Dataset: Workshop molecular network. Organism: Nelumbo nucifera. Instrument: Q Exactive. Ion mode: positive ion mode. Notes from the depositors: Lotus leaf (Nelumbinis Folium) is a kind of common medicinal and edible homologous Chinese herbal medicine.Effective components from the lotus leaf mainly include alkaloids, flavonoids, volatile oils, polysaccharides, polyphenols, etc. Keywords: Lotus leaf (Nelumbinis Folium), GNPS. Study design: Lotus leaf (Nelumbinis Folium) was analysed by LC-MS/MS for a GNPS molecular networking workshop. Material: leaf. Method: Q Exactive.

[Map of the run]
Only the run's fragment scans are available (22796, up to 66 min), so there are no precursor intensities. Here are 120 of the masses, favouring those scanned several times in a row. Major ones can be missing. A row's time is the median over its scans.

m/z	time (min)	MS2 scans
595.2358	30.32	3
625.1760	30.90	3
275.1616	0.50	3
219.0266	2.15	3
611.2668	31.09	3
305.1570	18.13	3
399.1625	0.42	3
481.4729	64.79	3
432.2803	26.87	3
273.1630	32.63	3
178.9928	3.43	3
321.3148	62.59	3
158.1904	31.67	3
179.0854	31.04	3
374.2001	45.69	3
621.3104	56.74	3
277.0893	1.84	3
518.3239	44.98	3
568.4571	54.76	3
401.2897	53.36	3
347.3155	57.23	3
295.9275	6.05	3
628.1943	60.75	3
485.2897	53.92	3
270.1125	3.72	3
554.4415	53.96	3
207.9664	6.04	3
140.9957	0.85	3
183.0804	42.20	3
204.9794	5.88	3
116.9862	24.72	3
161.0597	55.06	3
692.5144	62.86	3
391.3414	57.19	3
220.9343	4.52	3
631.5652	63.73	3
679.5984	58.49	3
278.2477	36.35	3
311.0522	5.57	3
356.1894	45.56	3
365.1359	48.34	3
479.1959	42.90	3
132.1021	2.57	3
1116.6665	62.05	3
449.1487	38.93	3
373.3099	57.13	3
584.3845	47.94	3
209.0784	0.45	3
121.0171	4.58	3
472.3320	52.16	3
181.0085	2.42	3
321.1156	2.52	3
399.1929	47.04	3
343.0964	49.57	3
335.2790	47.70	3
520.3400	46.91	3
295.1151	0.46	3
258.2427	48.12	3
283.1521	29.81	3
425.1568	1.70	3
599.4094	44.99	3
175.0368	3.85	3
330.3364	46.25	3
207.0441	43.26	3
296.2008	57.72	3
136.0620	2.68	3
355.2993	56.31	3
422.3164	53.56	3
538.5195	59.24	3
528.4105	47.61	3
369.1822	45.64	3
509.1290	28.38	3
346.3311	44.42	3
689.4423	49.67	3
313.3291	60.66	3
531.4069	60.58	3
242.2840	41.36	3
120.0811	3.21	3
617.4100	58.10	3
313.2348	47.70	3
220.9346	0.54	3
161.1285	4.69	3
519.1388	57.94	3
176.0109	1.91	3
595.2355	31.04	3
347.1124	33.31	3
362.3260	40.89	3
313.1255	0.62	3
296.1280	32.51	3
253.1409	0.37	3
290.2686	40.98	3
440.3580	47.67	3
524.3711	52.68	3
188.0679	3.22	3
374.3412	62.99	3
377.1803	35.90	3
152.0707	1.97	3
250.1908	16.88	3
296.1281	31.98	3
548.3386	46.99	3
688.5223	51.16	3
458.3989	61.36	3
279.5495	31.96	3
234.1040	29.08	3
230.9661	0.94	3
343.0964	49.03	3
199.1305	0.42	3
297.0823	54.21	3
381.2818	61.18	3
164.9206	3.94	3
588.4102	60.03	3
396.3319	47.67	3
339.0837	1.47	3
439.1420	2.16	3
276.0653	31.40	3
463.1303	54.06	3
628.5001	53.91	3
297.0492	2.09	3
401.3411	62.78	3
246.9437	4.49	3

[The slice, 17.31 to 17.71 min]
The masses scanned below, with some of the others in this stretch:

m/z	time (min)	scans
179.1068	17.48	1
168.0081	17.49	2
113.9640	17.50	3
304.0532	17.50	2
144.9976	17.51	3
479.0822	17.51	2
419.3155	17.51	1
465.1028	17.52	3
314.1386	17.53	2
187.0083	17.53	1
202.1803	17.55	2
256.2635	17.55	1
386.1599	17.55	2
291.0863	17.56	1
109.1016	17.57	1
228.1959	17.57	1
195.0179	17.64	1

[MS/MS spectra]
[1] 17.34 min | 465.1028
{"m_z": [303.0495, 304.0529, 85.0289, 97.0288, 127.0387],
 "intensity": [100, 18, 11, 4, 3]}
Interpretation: Neutral formula C21H20O12 ([M+H]+); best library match Hyperoside, SMILES O=c1c(OC2OC(CO)C(O)C(O)C2O)c(-c2ccc(O)c(O)c2)oc2cc(O)cc(O)c12. Alternative with the same formula: Isoquercitroside (O=c1c(OC2OC(C(O)CO)C(O)C2O)c(-c2ccc(O)c(O)c2)oc2cc(O)cc(O)c12). (Flavonoids).
Peaks: 85.0289: C4H5O2+ | 97.0288: C5H5O2+ | 303.0495: C15H11O7+

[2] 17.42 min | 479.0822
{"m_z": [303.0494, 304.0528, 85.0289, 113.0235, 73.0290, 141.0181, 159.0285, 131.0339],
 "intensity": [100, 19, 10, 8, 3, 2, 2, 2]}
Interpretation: C21H18O13, seen as [M+H]+. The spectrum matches Quercetin-3-O-glucuronide, O=C(O)C1OC(Oc2c(-c3ccc(O)c(O)c3)oc3cc(O)cc(O)c3c2=O)C(O)C(O)C1O (MSI level 2). No standard was run, so an isomer is possible. Belongs to Flavonoids.
Peaks: 73.0290: C3H5O2+ | 85.0289: C4H5O2+ | 113.0235: C5H5O3+ | 131.0339: C5H7O4+ | 141.0181: C6H5O4+ | 159.0285: C6H7O5+ | 303.0494: C15H11O7+

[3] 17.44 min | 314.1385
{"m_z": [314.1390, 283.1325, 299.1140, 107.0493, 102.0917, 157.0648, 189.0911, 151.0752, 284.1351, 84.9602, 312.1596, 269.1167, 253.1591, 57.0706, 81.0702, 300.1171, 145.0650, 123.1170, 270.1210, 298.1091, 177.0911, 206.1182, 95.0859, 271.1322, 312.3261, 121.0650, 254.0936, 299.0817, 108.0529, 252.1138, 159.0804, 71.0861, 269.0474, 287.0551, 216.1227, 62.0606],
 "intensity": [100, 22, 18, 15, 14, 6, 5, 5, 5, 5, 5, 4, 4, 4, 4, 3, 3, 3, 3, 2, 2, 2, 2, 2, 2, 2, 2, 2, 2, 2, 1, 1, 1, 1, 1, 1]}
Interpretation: Best ion formula, uncertain: C18H20NO4+.

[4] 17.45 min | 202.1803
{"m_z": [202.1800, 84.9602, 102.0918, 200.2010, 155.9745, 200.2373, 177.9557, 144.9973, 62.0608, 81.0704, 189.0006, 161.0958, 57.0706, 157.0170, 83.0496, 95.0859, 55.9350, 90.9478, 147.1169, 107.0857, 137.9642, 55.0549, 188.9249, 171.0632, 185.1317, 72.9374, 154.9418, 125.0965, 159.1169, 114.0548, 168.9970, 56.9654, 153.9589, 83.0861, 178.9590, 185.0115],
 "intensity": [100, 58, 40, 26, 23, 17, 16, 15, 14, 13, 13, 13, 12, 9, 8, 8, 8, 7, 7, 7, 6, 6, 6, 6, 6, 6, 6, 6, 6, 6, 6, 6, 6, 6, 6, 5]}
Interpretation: Ion formula C11H24NO2+; adduct and structure open. Some main peaks are unassigned, so the spectrum may be mixed.

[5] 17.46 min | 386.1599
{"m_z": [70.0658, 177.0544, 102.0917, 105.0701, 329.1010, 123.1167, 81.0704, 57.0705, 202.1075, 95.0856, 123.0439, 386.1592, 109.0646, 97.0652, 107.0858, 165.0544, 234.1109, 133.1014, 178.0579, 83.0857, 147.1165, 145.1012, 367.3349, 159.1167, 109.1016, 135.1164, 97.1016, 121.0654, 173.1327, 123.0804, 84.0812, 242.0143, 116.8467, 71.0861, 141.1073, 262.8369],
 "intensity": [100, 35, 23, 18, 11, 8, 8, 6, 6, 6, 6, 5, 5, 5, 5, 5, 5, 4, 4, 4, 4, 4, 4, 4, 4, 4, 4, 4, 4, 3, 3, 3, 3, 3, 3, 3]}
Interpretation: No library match. Formula: undetermined. Low-mass fragments fit 123.1167 C9H15+, 123.0439 C7H7O2+, 109.0646 C7H9O+, 105.0701 C8H9+, 102.0917 C5H12NO+, 95.0856 C7H11+, 81.0704 C6H9+.

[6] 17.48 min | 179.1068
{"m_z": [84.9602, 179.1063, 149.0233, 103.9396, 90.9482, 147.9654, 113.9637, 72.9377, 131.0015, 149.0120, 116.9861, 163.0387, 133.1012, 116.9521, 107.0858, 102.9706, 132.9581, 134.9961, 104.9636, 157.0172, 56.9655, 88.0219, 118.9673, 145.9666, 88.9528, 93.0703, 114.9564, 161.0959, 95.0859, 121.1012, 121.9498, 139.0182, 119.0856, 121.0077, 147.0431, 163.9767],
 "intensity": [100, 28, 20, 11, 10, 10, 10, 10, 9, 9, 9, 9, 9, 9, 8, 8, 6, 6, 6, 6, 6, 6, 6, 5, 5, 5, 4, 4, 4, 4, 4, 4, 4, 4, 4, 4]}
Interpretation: Likely formula C11H14O2 ([M+H]+, ion C11H15O2+). Some main peaks are unassigned, so the spectrum may be mixed.

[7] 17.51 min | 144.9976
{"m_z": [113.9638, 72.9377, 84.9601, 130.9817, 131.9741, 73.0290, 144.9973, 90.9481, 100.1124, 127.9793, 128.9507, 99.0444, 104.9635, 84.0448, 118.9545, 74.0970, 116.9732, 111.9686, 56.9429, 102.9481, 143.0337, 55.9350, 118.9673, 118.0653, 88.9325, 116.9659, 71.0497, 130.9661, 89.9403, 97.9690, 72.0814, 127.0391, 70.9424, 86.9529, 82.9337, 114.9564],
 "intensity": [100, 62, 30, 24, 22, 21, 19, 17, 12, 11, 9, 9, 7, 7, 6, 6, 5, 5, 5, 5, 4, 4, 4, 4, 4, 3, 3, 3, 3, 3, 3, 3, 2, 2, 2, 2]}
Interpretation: Reads as inorganic or metal-containing ion. Confidence 0.80.

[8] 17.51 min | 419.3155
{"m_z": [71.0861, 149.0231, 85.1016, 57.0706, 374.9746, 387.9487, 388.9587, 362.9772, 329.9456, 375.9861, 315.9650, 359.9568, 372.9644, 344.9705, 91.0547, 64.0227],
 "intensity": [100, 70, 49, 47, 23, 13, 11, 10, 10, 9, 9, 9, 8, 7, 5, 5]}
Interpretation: [M+H]+ of C26H42O4; a weak lead is Diisononyl phthalate, CC(C)CCCCCCOC(=O)c1ccccc1C(=O)OCCCCCCC(C)C or something close to it. Confidence 0.53. Class: Benzene and substituted derivatives. A better scan would help confirm this.
Peaks: 57.0706: C4H9+ | 71.0861: C5H11+ | 85.1016: C6H13+ | 91.0547: C7H7+ | 149.0231: C8H5O3+

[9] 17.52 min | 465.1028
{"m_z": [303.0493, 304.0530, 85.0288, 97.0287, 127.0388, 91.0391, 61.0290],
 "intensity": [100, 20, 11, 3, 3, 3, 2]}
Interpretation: Hyperoside, C21H20O12, [M+H]+, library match (level 2). SMILES O=c1c(OC2OC(CO)C(O)C(O)C2O)c(-c2ccc(O)c(O)c2)oc2cc(O)cc(O)c12 The spectrum does not separate it from Isoquercitroside (O=c1c(OC2OC(C(O)CO)C(O)C2O)c(-c2ccc(O)c(O)c2)oc2cc(O)cc(O)c12).
Peaks: 85.0288: C4H5O2+ | 91.0391: C3H7O3+ | 97.0287: C5H5O2+ | 303.0493: C15H11O7+

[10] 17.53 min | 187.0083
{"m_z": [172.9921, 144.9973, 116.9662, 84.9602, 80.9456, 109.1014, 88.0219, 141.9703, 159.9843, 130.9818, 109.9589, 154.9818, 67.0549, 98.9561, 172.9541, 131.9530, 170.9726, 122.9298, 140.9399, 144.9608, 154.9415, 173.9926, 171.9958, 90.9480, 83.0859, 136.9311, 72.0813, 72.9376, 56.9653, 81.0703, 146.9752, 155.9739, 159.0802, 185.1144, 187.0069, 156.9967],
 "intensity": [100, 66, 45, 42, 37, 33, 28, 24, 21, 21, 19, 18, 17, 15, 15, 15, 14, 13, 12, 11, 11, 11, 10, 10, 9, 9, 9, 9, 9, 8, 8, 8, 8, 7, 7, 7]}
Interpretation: Reads as inorganic or metal-containing ion. Confidence 0.80.

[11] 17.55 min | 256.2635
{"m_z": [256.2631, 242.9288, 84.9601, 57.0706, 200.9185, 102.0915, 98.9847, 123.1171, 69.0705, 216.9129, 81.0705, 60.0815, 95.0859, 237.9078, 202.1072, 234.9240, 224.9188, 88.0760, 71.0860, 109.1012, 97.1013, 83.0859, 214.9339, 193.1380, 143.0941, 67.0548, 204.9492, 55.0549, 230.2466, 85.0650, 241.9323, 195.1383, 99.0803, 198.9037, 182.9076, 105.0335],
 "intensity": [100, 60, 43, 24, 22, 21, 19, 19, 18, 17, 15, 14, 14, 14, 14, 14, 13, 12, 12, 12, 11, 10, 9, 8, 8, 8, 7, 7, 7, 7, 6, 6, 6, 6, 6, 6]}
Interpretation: Best ion formula, uncertain: C16H34NO+.

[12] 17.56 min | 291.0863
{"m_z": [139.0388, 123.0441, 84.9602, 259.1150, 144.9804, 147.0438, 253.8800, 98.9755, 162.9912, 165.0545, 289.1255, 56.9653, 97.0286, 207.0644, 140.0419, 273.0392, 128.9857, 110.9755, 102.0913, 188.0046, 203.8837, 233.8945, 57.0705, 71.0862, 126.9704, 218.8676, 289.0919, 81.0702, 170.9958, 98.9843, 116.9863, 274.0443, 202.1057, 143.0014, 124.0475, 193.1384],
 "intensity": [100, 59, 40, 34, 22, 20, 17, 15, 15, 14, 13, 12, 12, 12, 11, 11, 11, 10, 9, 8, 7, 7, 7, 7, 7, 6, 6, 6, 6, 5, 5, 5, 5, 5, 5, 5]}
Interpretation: [M+H]+ of C15H14O6; a weak lead is epicatechin, Oc1cc(O)c2c(c1)OC(c1ccc(O)c(O)c1)C(O)C2 or something close to it.

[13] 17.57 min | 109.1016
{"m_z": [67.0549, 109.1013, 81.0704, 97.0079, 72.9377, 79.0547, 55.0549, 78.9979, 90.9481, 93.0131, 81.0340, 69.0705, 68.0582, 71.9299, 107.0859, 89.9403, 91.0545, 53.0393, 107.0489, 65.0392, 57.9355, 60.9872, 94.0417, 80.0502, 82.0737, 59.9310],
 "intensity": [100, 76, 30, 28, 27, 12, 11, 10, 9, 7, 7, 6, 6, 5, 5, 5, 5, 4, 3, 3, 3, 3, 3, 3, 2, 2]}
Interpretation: Best ion formula, uncertain: C8H13+. Confidence 0.70.
Peaks: 53.0393: C4H5+ loss of C4H8 | 55.0549: C4H7+ loss of C4H6 | 67.0549: C5H7+ loss of C3H6 | 69.0705: C5H9+ loss of C3H4 | 79.0547: C6H7+ loss of C2H6 | 81.0704: C6H9+ loss of C2H4 | 109.1013: C8H13+ precursor

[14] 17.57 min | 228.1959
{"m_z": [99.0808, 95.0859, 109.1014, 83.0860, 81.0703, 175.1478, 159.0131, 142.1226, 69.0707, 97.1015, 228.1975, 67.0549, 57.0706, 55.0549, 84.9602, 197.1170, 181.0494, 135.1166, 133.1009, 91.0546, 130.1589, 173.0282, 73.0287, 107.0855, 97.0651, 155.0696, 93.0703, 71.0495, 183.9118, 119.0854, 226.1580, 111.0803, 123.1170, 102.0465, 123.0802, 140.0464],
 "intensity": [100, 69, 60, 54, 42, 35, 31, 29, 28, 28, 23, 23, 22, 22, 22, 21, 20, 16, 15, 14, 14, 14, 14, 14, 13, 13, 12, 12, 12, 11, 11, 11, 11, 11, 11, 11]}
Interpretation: Ion formula C13H26NO2+; adduct and structure open. Confidence 1.00.
Peaks: 55.0549: C4H7+ | 57.0706: C4H9+ | 67.0549: C5H7+ | 69.0707: C5H9+ | 71.0495: C4H7O+ | 73.0287: C3H5O2+ | 81.0703: C6H9+ | 83.0860: C6H11+ | 91.0546: C7H7+ | 93.0703: C7H9+ | 95.0859: C7H11+ | 97.0651: C6H9O+ | 97.1015: C7H13+ | 99.0808: C6H11O+ | 107.0855: C8H11+ | 109.1014: C8H13+ | 111.0803: C7H11O+ | 119.0854: C9H11+ | 123.0802: C8H11O+ | 123.1170: C9H15+ | 133.1009: C10H13+ | 135.1166: C10H15+ | 175.1478: C13H19+ loss of 2 H2O + NH3 | 228.1975: C13H26NO2+ precursor

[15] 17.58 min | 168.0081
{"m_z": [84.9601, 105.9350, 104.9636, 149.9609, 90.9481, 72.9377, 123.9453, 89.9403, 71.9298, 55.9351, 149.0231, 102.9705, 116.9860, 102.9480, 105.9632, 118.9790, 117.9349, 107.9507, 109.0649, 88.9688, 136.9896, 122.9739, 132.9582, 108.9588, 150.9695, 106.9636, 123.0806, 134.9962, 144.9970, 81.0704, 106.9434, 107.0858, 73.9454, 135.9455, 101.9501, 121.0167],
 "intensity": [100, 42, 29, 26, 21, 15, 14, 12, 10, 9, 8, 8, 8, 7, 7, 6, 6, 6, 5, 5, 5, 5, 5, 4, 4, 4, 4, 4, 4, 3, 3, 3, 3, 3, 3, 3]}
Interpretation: Reads as inorganic or metal-containing ion. Confidence 0.80.

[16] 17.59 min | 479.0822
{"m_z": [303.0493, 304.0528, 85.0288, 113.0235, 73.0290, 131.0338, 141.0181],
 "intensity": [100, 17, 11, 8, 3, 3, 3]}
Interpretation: Putatively Quercetin-3-O-glucuronide (C21H18O13, [M+H]+): O=C(O)C1OC(Oc2c(-c3ccc(O)c(O)c3)oc3cc(O)cc(O)c3c2=O)C(O)C(O)C1O A positional isomer or stereoisomer could give the same spectrum.
Peaks: 73.0290: C3H5O2+ | 85.0288: C4H5O2+ | 113.0235: C5H5O3+ | 131.0338: C5H7O4+ | 141.0181: C6H5O4+ | 303.0493: C15H11O7+

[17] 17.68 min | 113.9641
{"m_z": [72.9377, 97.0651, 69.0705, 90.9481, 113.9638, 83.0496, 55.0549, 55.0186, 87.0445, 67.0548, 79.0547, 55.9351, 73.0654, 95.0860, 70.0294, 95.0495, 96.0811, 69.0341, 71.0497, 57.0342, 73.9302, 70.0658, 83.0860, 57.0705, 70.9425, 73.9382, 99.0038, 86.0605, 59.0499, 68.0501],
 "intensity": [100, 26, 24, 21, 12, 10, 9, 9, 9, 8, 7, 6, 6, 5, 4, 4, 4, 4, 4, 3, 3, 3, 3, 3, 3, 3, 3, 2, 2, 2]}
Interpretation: Probably not a sample metabolite as such: iron adduct ion, FeC2H4NO+. Confidence 0.95.

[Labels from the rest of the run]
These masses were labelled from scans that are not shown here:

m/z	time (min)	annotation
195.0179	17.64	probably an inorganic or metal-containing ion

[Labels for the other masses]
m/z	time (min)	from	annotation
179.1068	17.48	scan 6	probably C11H14O2 [M+H]+ (the spectrum may be mixed)
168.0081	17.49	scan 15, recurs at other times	probably an inorganic or metal-containing ion (perhaps background, or a peak's tail)
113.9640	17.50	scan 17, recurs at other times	probably an iron adduct ion (perhaps background, or a peak's tail)
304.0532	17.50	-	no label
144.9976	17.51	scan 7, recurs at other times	probably an inorganic or metal-containing ion (perhaps background, or a peak's tail)
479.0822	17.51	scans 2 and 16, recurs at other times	putatively Quercetin-3-O-glucuronide or an isomer, C21H18O13 [M+H]+ (perhaps background, or a peak's tail)
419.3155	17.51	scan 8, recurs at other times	tentatively Diisononyl phthalate or an isomer, C26H42O4 [M+H]+, usually a lab contaminant (perhaps background, or a peak's tail)
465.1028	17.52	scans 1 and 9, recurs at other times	putatively Hyperoside or an isomer, C21H20O12 [M+H]+ (perhaps background, or a peak's tail)
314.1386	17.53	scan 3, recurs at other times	tentatively C18H20NO4+ (perhaps background, or a peak's tail)
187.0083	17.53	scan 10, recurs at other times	probably an inorganic or metal-containing ion (perhaps background, or a peak's tail)
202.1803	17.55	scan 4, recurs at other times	probably C11H24NO2+ (the spectrum may be mixed) (perhaps background, or a peak's tail)
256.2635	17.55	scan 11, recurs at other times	tentatively C16H34NO+ (perhaps background, or a peak's tail)
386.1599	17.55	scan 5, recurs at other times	no label (perhaps background, or a peak's tail)
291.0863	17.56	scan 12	tentatively epicatechin or an isomer, C15H14O6 [M+H]+
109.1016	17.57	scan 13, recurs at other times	tentatively C8H13+ (perhaps background, or a peak's tail)
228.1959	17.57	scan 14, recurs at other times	C13H26NO2+ (perhaps background, or a peak's tail)